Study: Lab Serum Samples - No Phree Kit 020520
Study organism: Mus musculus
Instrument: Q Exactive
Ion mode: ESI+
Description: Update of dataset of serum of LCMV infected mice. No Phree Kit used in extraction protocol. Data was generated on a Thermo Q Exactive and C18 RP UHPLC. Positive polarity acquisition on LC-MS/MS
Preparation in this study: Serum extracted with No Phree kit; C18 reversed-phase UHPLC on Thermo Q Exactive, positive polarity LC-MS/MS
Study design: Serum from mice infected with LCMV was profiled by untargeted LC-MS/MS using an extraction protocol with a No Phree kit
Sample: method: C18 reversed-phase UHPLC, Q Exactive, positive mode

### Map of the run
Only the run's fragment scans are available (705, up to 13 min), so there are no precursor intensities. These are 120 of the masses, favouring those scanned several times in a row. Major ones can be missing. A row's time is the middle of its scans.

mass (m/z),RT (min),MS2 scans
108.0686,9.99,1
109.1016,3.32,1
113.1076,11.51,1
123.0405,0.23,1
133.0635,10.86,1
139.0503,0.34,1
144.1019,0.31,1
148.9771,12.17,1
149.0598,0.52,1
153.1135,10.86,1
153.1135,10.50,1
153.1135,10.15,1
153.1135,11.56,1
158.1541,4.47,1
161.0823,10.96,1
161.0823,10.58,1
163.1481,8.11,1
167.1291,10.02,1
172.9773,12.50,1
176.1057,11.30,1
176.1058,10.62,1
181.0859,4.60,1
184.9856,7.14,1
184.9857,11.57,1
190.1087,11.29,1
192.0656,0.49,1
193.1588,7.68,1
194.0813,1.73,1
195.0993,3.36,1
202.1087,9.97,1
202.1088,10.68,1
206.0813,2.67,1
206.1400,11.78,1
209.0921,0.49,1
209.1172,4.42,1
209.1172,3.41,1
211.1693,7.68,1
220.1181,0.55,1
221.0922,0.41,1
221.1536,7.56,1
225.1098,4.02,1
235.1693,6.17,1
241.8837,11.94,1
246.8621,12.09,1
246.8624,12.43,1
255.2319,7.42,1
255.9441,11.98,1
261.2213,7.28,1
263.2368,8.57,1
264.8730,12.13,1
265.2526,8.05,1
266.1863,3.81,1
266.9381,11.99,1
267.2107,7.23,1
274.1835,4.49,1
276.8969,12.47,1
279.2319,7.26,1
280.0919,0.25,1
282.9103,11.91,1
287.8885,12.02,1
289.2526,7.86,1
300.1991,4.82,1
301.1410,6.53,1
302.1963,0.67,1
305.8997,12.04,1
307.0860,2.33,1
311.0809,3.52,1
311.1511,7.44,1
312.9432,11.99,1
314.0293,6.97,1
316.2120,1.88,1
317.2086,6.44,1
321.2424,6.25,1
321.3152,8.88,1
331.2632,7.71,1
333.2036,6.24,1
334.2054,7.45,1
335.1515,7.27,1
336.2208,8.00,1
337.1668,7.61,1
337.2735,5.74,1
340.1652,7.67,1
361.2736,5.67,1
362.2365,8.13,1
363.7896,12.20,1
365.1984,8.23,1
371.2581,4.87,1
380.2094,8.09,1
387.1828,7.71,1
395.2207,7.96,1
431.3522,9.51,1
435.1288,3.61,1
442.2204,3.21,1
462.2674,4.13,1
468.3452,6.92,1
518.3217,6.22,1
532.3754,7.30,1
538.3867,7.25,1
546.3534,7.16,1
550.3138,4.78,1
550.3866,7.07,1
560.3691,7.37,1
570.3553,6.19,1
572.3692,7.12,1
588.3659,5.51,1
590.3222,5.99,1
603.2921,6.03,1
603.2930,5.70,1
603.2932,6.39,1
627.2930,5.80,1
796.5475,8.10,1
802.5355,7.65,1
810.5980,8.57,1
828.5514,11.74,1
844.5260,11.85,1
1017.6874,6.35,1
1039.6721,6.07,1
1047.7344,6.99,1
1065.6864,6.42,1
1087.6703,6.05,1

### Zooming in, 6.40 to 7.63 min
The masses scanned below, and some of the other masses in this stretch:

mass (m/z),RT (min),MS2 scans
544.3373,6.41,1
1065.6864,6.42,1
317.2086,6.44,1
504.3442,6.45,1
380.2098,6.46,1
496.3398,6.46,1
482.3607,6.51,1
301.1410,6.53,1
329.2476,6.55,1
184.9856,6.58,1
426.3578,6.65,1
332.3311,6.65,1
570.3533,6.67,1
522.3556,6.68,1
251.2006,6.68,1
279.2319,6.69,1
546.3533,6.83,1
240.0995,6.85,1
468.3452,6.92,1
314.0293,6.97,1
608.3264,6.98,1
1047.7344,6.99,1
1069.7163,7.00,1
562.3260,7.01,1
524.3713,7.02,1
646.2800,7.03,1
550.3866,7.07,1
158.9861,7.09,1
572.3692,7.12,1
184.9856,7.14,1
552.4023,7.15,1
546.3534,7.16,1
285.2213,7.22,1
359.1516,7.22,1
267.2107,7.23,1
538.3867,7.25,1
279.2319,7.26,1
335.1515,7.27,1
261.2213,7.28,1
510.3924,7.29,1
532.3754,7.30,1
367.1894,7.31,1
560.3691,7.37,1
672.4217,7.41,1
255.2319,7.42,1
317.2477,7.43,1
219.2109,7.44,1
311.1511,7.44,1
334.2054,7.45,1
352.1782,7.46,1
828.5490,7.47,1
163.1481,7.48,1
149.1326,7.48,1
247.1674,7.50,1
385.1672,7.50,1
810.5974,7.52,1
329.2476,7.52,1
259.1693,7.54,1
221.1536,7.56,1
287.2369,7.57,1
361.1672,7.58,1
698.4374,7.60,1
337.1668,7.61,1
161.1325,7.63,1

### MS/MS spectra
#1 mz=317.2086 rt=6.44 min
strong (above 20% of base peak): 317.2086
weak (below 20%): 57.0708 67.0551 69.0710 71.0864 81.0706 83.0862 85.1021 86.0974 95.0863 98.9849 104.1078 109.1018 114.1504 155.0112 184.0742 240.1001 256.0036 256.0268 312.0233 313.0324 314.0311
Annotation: By mass alone: 109.1018 C8H13+, 104.1078 C5H14NO+, 95.0863 C7H11+, 83.0862 C6H11+, 81.0706 C6H9+. Commonly read as 104.1078 (choline), though other structures fit. No confident formula. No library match.

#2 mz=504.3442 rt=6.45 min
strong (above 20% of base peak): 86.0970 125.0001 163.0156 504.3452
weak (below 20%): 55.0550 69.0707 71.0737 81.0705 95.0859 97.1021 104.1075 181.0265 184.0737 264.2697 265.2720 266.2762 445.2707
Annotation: Tentative composition C26H51NO6P+. Class: Glycerophospholipids.
Annotated peaks:
  504.3452 = C26H51NO6P+ (precursor)
  184.0737 = C5H15NO4P+
  181.0265 = C5H10O5P+
  163.0156 = C5H8O4P+
  125.0001 = C2H6O4P+
  104.1075 = C5H14NO+
  95.0859 = C7H11+
  86.0970 = C5H12N+
  81.0705 = C6H9+
  69.0707 = C5H9+
  55.0550 = C4H7+

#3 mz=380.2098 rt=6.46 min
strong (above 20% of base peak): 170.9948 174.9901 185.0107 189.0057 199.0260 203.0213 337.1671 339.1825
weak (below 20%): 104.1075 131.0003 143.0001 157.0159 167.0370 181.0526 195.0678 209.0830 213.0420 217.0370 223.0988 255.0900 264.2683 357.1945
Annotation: Likely metal adduct ion.

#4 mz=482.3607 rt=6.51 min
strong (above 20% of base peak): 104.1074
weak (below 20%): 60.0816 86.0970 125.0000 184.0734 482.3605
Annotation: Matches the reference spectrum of LPC O-16:0: C24H52NO6P, ion [M+H]+. (ether lysophosphatidylcholine).
Annotated peaks:
  482.3605 = C24H53NO6P+ (precursor)
  184.0734 = C5H15NO4P+
  125.0000 = C2H6O4P+
  104.1074 = C5H14NO+
  86.0970 = C5H12N+
  60.0816 = C3H10N+

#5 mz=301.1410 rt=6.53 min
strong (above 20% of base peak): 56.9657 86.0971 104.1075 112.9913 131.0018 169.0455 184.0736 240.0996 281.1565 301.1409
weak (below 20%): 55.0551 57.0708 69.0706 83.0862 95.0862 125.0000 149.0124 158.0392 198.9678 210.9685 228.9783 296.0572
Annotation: By mass alone: 104.1075 C5H14NO+, 95.0862 C7H11+, 86.0971 C5H12N+, 83.0862 C6H11+. Commonly read as 104.1075 (choline), though other structures fit. No confident formula. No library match.

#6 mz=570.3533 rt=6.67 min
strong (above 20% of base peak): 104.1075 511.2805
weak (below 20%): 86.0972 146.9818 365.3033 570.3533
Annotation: Tentatively the lipid LPC 20:2 (C28H54NO7P, [M+Na]+).
Annotated peaks:
  570.3533 = C28H54NNaO7P+ (precursor)
  511.2805 = C25H45NaO7P+ (C3H9N lost)
  146.9818 = C2H5NaO4P+
  104.1075 = C5H14NO+
  86.0972 = C5H12N+

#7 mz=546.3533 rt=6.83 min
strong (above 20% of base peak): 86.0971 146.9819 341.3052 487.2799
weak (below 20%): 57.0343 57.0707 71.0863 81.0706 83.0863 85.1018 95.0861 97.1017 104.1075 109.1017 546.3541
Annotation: C26H54NNaO7P+; most likely C26H54NO7P as [M+Na]+. No structure assigned. Class: Glycerophospholipids.
Annotated peaks:
  546.3541 = C26H54NNaO7P+ (precursor)
  487.2799 = C23H45NaO7P+ (C3H9N lost)
  146.9819 = C2H5NaO4P+
  109.1017 = C8H13+
  104.1075 = C5H14NO+
  97.1017 = C7H13+
  95.0861 = C7H11+
  86.0971 = C5H12N+
  85.1018 = C6H13+
  81.0706 = C6H9+
  71.0863 = C5H11+
  57.0707 = C4H9+

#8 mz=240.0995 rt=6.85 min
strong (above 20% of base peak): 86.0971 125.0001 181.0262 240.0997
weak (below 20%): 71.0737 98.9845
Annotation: [M]+ of C8H19NO5P; a weak lead is C[N+](C)(C)CCOP(=O)(O)OCCC=O or something close to it. Class: Organic phosphoric acids and derivatives.
Annotated peaks:
  240.0997 = C8H19NO5P+ (precursor)
  181.0262 = C5H10O5P+ (C3H9N lost)
  125.0001 = C2H6O4P+
  86.0971 = C5H12N+

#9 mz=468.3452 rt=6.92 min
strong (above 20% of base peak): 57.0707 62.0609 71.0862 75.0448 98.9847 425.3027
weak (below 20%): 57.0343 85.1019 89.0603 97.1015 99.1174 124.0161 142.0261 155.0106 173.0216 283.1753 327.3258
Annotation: Probably LPE O-18:0, C23H50NO6P, as [M+H]+.
Annotated peaks:
  173.0216 = C3H10O6P+
  155.0106 = C3H8O5P+
  142.0261 = C2H9NO4P+
  98.9847 = H4O4P+
  97.1015 = C7H13+
  85.1019 = C6H13+
  75.0448 = C3H7O2+
  71.0862 = C5H11+
  62.0609 = C2H8NO+
  57.0707 = C4H9+
  57.0343 = C3H5O+

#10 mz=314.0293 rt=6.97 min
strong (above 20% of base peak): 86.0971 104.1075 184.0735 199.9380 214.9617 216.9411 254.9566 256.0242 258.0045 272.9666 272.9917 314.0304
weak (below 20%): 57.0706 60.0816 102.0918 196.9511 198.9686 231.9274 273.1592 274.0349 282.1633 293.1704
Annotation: Neutral losses: C3H9N to 254.9566. By mass alone: 104.1075 C5H14NO+, 102.0918 C5H12NO+, 86.0971 C5H12N+. Commonly read as 104.1075 (choline), though other structures fit. No confident formula. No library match.

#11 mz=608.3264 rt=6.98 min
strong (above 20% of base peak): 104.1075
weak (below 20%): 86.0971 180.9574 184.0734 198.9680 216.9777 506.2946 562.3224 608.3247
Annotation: By mass alone: 104.1075 C5H14NO+, 86.0971 C5H12N+. Commonly read as 104.1075 (choline), though other structures fit. No confident formula. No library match.

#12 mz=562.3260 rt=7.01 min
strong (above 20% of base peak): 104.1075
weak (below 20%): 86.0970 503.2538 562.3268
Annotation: Tentatively the lipid LPC 18:0 (C26H54NO7P, [M+K]+).
Annotated peaks:
  562.3268 = C26H54KNO7P+ (precursor)
  503.2538 = C23H45KO7P+ (C3H9N lost)
  104.1075 = C5H14NO+
  86.0970 = C5H12N+

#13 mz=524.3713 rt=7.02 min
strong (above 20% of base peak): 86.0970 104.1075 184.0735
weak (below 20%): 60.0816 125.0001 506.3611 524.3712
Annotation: Comes out with scan 12, and together they fit one molecule, C26H54NO7P, as [M+K]+ there and [M+H]+ here. Lipid: LPC 18:0 (C26H54NO7P, [M+H]+). Branching and the place of the chain on the backbone are not determined.
Annotated peaks:
  524.3712 = C26H55NO7P+ (precursor)
  506.3611 = C26H53NO6P+ (H2O lost)
  184.0735 = C5H15NO4P+
  125.0001 = C2H6O4P+
  104.1075 = C5H14NO+
  86.0970 = C5H12N+
  60.0816 = C3H10N+

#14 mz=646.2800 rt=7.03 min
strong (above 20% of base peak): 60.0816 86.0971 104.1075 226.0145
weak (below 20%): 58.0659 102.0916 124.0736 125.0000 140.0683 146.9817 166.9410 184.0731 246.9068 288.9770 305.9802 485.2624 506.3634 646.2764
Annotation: By mass alone: 104.1075 C5H14NO+, 102.0916 C5H12NO+, 86.0971 C5H12N+. Commonly read as 104.1075 (choline), though other structures fit. No confident formula. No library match.

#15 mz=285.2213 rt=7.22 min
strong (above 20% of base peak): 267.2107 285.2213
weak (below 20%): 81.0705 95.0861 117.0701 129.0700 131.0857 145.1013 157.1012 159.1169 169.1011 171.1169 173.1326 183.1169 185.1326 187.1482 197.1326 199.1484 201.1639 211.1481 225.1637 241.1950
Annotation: Tentatively the lipid FA 20:5 (C20H30O2, [M+H-H2O]+).
Annotated peaks:
  285.2213 = C20H29O+ (precursor)
  267.2107 = C20H27+ (H2O lost)
  241.1950 = C18H25+ (C2H4O lost)
  225.1637 = C17H21+ (C3H8O lost)
  211.1481 = C16H19+ (C4H10O lost)
  201.1639 = C15H21+ (C5H8O lost)
  199.1484 = C15H19+ (C5H10O lost)
  197.1326 = C15H17+ (C5H12O lost)
  187.1482 = C14H19+ (C6H10O lost)
  185.1326 = C14H17+
  183.1169 = C14H15+
  173.1326 = C13H17+
  171.1169 = C13H15+
  169.1011 = C13H13+
  159.1169 = C12H15+
  157.1012 = C12H13+
  145.1013 = C11H13+
  131.0857 = C10H11+
  129.0700 = C10H9+
  117.0701 = C9H9+
  95.0861 = C7H11+
  81.0705 = C6H9+

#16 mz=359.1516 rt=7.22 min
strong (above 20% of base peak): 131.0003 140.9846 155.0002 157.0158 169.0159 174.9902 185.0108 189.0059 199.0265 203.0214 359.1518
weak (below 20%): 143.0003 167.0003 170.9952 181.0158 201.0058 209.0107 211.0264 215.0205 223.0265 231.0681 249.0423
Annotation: Likely metal adduct ion.

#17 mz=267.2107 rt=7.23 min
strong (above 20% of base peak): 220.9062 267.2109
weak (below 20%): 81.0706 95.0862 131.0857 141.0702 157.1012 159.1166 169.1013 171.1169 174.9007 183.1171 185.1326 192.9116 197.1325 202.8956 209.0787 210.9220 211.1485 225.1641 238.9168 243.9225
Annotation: Elutes with scan 15, and together they fit one molecule, C20H30O2, as [M+H-H2O]+ there and [M+H-2H2O]+ here. The ion is then C20H27+.

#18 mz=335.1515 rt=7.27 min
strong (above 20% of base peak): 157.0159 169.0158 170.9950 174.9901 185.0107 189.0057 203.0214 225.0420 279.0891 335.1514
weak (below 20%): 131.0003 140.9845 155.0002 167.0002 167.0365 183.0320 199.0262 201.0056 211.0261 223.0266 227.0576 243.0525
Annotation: Probably not a sample metabolite as such: nickel adduct ion, NiC16H27N3O+.

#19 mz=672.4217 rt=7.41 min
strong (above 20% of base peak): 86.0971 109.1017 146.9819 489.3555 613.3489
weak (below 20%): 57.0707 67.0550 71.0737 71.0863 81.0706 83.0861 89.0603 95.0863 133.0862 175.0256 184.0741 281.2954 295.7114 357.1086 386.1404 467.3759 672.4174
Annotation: Tentatively the lipid PC 25:1;O (C33H64NO9P, [M+Na]+).
Annotated peaks:
  672.4174 = C33H64NNaO9P+ (precursor)
  613.3489 = C30H55NaO9P+ (C3H9N lost)
  489.3555 = C28H50NaO5+
  467.3759 = C28H51O5+
  357.1086 = C14H23NaO7P+
  146.9819 = C2H5NaO4P+
  109.1017 = C8H13+
  95.0863 = C7H11+
  86.0971 = C5H12N+
  83.0861 = C6H11+
  81.0706 = C6H9+
  67.0550 = C5H7+
  57.0707 = C4H9+

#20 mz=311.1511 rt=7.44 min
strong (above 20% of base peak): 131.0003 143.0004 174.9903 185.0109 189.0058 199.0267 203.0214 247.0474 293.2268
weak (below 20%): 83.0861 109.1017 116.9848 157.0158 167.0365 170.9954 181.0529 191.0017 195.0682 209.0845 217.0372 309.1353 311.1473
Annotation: By mass alone: 109.1017 C8H13+, 83.0861 C6H11+. No confident formula. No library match.

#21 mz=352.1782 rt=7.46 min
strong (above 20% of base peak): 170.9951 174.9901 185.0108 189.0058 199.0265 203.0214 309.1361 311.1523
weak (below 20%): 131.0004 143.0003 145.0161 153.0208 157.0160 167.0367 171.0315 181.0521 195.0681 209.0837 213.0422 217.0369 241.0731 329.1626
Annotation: Likely metal adduct ion.

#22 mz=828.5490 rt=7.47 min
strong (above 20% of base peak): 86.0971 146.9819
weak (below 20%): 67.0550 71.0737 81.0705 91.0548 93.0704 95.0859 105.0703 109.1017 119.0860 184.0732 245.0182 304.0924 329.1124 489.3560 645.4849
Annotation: C46H80NNaO8P+; most likely C46H80NO8P as [M+Na]+. No structure assigned. Class: Glycerophospholipids.
Annotated peaks:
  645.4849 = C34H71NaO7P+
  304.0924 = C10H20NNaO6P+
  146.9819 = C2H5NaO4P+
  109.1017 = C8H13+
  105.0703 = C8H9+
  95.0859 = C7H11+
  91.0548 = C7H7+
  86.0971 = C5H12N+
  81.0705 = C6H9+
  67.0550 = C5H7+

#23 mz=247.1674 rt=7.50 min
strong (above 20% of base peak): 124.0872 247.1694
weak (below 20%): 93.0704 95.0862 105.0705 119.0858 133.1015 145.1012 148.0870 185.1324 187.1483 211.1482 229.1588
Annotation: Possibly a dimer of the ion at 124.0872. By mass alone: 124.0872 C6H10N3+. No confident formula. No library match.

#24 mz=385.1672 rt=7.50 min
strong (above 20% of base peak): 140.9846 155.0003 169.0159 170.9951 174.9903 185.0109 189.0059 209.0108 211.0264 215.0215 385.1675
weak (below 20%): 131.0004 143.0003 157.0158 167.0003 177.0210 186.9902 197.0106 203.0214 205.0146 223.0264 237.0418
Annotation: Probably not a sample metabolite as such: nickel adduct ion, NiC14H35N2O4S+.

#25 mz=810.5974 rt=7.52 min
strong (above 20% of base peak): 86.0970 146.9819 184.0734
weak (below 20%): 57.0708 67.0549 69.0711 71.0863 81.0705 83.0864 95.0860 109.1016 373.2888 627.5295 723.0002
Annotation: By mass alone: 95.0860 C7H11+, 86.0970 C5H12N+, 81.0705 C6H9+, 67.0549 C5H7+. No confident formula. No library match.

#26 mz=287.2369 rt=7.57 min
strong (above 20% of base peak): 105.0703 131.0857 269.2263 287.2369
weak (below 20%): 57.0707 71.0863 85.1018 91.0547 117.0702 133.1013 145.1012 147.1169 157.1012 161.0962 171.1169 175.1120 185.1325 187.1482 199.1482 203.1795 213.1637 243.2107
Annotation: The ion is C20H31O+.
Annotated peaks:
  287.2369 = C20H31O+ (precursor)
  243.2107 = C18H27+ (C2H4O lost)
  213.1637 = C16H21+ (C4H10O lost)
  203.1795 = C15H23+ (C5H8O lost)
  199.1482 = C15H19+ (C5H12O lost)
  187.1482 = C14H19+
  185.1325 = C14H17+
  175.1120 = C12H15O+
  171.1169 = C13H15+
  161.0962 = C11H13O+
  157.1012 = C12H13+
  147.1169 = C11H15+
  145.1012 = C11H13+
  133.1013 = C10H13+
  131.0857 = C10H11+
  117.0702 = C9H9+
  105.0703 = C8H9+
  91.0547 = C7H7+
  85.1018 = C6H13+
  71.0863 = C5H11+
  57.0707 = C4H9+

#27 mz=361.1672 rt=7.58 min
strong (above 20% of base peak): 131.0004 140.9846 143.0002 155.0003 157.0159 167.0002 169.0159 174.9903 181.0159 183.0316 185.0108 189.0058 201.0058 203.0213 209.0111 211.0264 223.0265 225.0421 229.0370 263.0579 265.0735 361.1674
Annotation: Likely metal adduct ion.

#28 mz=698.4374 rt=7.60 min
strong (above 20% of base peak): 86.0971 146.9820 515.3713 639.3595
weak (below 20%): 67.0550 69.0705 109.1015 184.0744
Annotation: Tentative composition C35H66NNaO9P+.
Annotated peaks:
  146.9820 = C2H5NaO4P+
  109.1015 = C8H13+
  86.0971 = C5H12N+
  69.0705 = C5H9+
  67.0550 = C5H7+

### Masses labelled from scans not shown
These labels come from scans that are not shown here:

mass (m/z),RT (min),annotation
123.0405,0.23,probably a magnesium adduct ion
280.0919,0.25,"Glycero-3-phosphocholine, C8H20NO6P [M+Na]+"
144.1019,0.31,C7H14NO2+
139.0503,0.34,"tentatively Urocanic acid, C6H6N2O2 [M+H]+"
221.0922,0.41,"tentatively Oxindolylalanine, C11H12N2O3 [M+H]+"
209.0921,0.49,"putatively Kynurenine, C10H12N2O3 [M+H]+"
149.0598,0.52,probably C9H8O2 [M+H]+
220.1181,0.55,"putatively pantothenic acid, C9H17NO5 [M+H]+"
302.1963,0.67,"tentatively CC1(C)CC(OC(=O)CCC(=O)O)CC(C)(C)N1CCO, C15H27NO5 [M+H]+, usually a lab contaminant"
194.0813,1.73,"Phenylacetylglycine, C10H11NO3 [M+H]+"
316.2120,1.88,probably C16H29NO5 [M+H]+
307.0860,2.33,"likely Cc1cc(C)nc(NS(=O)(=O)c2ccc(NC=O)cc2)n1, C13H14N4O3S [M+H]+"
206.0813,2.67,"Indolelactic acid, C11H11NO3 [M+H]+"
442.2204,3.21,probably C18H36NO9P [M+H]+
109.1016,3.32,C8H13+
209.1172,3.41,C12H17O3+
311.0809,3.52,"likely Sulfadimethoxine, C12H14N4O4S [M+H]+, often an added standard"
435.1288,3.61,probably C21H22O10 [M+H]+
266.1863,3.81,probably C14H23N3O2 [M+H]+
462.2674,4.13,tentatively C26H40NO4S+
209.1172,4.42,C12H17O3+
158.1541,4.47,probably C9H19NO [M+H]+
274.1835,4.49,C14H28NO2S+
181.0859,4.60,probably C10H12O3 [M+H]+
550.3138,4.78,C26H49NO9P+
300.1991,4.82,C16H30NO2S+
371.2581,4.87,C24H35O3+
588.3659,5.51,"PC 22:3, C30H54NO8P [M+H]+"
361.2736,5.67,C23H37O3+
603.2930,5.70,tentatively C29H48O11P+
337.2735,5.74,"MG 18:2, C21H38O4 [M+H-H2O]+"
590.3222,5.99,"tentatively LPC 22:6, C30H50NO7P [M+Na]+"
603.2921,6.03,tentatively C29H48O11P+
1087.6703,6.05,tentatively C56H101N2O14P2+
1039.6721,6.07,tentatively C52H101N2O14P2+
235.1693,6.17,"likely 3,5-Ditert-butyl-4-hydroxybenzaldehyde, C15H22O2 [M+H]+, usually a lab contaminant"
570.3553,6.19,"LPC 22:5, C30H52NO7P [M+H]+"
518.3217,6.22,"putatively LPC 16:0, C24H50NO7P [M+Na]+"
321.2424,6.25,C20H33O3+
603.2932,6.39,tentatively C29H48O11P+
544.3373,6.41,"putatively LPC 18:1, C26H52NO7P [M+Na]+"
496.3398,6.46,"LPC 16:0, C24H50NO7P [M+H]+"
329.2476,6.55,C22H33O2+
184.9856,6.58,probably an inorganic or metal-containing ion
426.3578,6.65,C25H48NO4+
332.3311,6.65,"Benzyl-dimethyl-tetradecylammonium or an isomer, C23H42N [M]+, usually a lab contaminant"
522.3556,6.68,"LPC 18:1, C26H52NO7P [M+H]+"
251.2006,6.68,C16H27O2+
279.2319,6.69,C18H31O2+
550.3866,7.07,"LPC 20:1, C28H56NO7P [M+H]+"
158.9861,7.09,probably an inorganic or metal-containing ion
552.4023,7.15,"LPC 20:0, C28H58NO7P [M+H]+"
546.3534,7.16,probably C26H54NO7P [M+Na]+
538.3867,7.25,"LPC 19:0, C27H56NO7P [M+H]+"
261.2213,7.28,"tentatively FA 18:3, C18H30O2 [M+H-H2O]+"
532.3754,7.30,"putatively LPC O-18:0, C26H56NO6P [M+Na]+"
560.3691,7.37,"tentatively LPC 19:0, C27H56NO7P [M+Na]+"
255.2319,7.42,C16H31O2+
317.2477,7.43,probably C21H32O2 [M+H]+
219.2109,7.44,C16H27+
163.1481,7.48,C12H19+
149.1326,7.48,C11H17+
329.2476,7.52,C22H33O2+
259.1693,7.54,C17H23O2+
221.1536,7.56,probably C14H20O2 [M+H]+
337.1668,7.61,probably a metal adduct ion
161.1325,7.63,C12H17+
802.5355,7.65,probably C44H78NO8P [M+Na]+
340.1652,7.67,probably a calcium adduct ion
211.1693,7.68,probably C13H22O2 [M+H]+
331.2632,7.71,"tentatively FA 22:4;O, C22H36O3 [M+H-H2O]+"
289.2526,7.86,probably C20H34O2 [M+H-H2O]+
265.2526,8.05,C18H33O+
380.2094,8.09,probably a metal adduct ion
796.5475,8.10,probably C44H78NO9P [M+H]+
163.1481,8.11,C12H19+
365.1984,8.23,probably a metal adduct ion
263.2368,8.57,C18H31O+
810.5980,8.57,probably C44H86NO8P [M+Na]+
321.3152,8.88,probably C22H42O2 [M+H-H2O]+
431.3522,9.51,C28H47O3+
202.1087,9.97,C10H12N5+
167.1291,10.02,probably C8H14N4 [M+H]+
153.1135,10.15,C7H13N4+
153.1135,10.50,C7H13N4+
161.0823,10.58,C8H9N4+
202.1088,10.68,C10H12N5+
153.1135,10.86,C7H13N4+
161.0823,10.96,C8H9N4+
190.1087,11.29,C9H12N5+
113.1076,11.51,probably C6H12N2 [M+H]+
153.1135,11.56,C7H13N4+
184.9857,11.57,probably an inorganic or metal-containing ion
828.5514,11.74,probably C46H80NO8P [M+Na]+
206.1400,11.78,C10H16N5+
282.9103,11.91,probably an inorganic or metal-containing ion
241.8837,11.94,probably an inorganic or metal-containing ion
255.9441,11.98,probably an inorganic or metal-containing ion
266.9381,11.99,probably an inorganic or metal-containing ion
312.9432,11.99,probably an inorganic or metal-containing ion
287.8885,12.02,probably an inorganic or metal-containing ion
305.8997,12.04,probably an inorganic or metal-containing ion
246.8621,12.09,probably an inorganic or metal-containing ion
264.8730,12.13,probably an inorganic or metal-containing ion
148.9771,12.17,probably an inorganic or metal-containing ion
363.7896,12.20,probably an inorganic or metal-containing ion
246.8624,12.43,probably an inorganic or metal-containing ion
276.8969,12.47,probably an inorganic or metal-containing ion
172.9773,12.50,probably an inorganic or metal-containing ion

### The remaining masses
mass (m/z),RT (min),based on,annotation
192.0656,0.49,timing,probably [M+H-NH3]+ of the molecule that gives 209.0921 (putatively Kynurenine)
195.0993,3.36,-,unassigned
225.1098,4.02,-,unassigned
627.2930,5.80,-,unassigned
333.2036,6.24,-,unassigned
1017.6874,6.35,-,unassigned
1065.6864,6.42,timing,probably [2M+Na]+ of the molecule that gives 544.3373 (putatively LPC 18:1)
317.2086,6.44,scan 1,unassigned
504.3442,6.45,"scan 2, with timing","tentatively C26H51NO6P+, though it may just be [M+Na]+ of the molecule that gives 482.3607 (putatively LPC O-16:0)"
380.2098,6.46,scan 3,probably a metal adduct ion
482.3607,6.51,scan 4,"putatively LPC O-16:0, C24H52NO6P [M+H]+"
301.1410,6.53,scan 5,unassigned
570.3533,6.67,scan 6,"tentatively LPC 20:2, C28H54NO7P [M+Na]+"
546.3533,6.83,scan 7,probably C26H54NO7P [M+Na]+
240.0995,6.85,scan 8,"tentatively C[N+](C)(C)CCOP(=O)(O)OCCC=O or an isomer, C8H19NO5P [M]+"
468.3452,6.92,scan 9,"likely LPE O-18:0, C23H50NO6P [M+H]+"
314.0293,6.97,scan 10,unassigned
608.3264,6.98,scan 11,unassigned
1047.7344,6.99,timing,probably [2M+H]+ of the molecule that gives 524.3713 (LPC 18:0)
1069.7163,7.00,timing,probably [2M+Na]+ of the molecule that gives 524.3713 (LPC 18:0)
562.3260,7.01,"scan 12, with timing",probably [M+K]+ of the molecule that gives 524.3713 (LPC 18:0)
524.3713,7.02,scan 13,"LPC 18:0, C26H54NO7P [M+H]+"
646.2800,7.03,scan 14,unassigned
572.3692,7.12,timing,probably [M+Na]+ of the molecule that gives 550.3866 (LPC 20:1)
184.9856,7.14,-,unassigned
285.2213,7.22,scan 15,"tentatively FA 20:5, C20H30O2 [M+H-H2O]+"
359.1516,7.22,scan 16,probably a metal adduct ion
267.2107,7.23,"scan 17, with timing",probably [M+H-2H2O]+ of the molecule that gives 285.2213 (tentatively FA 20:5)
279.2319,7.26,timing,probably [M+H]+ of the molecule that gives 261.2213 (tentatively FA 18:3)
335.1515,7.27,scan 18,probably a nickel adduct ion
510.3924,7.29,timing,probably [M+H]+ of the molecule that gives 532.3754 (putatively LPC O-18:0)
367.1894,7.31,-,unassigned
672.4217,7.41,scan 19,"tentatively PC 25:1;O, C33H64NO9P [M+Na]+"
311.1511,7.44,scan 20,unassigned
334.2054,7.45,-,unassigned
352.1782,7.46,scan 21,probably a metal adduct ion
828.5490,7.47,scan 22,probably C46H80NO8P [M+Na]+
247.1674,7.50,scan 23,unassigned
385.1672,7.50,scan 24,probably a nickel adduct ion
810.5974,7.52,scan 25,unassigned
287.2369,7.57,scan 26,C20H31O+
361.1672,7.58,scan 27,probably a metal adduct ion
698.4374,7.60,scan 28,tentatively C35H66NNaO9P+
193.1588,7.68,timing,probably [M+H-H2O]+ of the molecule that gives 211.1693 (C13H22O2)
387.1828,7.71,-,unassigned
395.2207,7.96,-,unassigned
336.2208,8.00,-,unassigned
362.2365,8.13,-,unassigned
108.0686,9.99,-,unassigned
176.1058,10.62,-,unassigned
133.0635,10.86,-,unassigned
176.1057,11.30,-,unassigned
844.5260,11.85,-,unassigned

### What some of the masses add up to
- At 0.49 min, 2 masses probably come from one molecule, putatively Kynurenine (C10H12N2O3): 209.0921 [M+H]+ and 192.0656 [M+H-NH3]+.
- At 6.41 min, 2 masses probably come from one molecule, putatively LPC 18:1 (C26H52NO7P): 544.3373 [M+Na]+ and 1065.6864 [2M+Na]+.
- At 7.02 min, 4 masses probably come from one molecule, LPC 18:0 (C26H54NO7P): 524.3713 [M+H]+, 562.3260 [M+K]+, 1047.7344 [2M+H]+ and 1069.7163 [2M+Na]+.
- At 7.07 min, 2 masses probably come from one molecule, LPC 20:1 (C28H56NO7P): 550.3866 [M+H]+ and 572.3692 [M+Na]+.
- At 7.22 min, 2 masses probably come from one molecule, tentatively FA 20:5 (C20H30O2): 285.2213 [M+H-H2O]+ and 267.2107 [M+H-2H2O]+.
- At 7.28 min, 2 masses probably come from one molecule, tentatively FA 18:3 (C18H30O2): 261.2213 [M+H-H2O]+ and 279.2319 [M+H]+.
- At 7.30 min, 2 masses probably come from one molecule, putatively LPC O-18:0 (C26H56NO6P): 532.3754 [M+Na]+ and 510.3924 [M+H]+.
- At 7.68 min, 2 masses probably come from one molecule, C13H22O2: 211.1693 [M+H]+ and 193.1588 [M+H-H2O]+.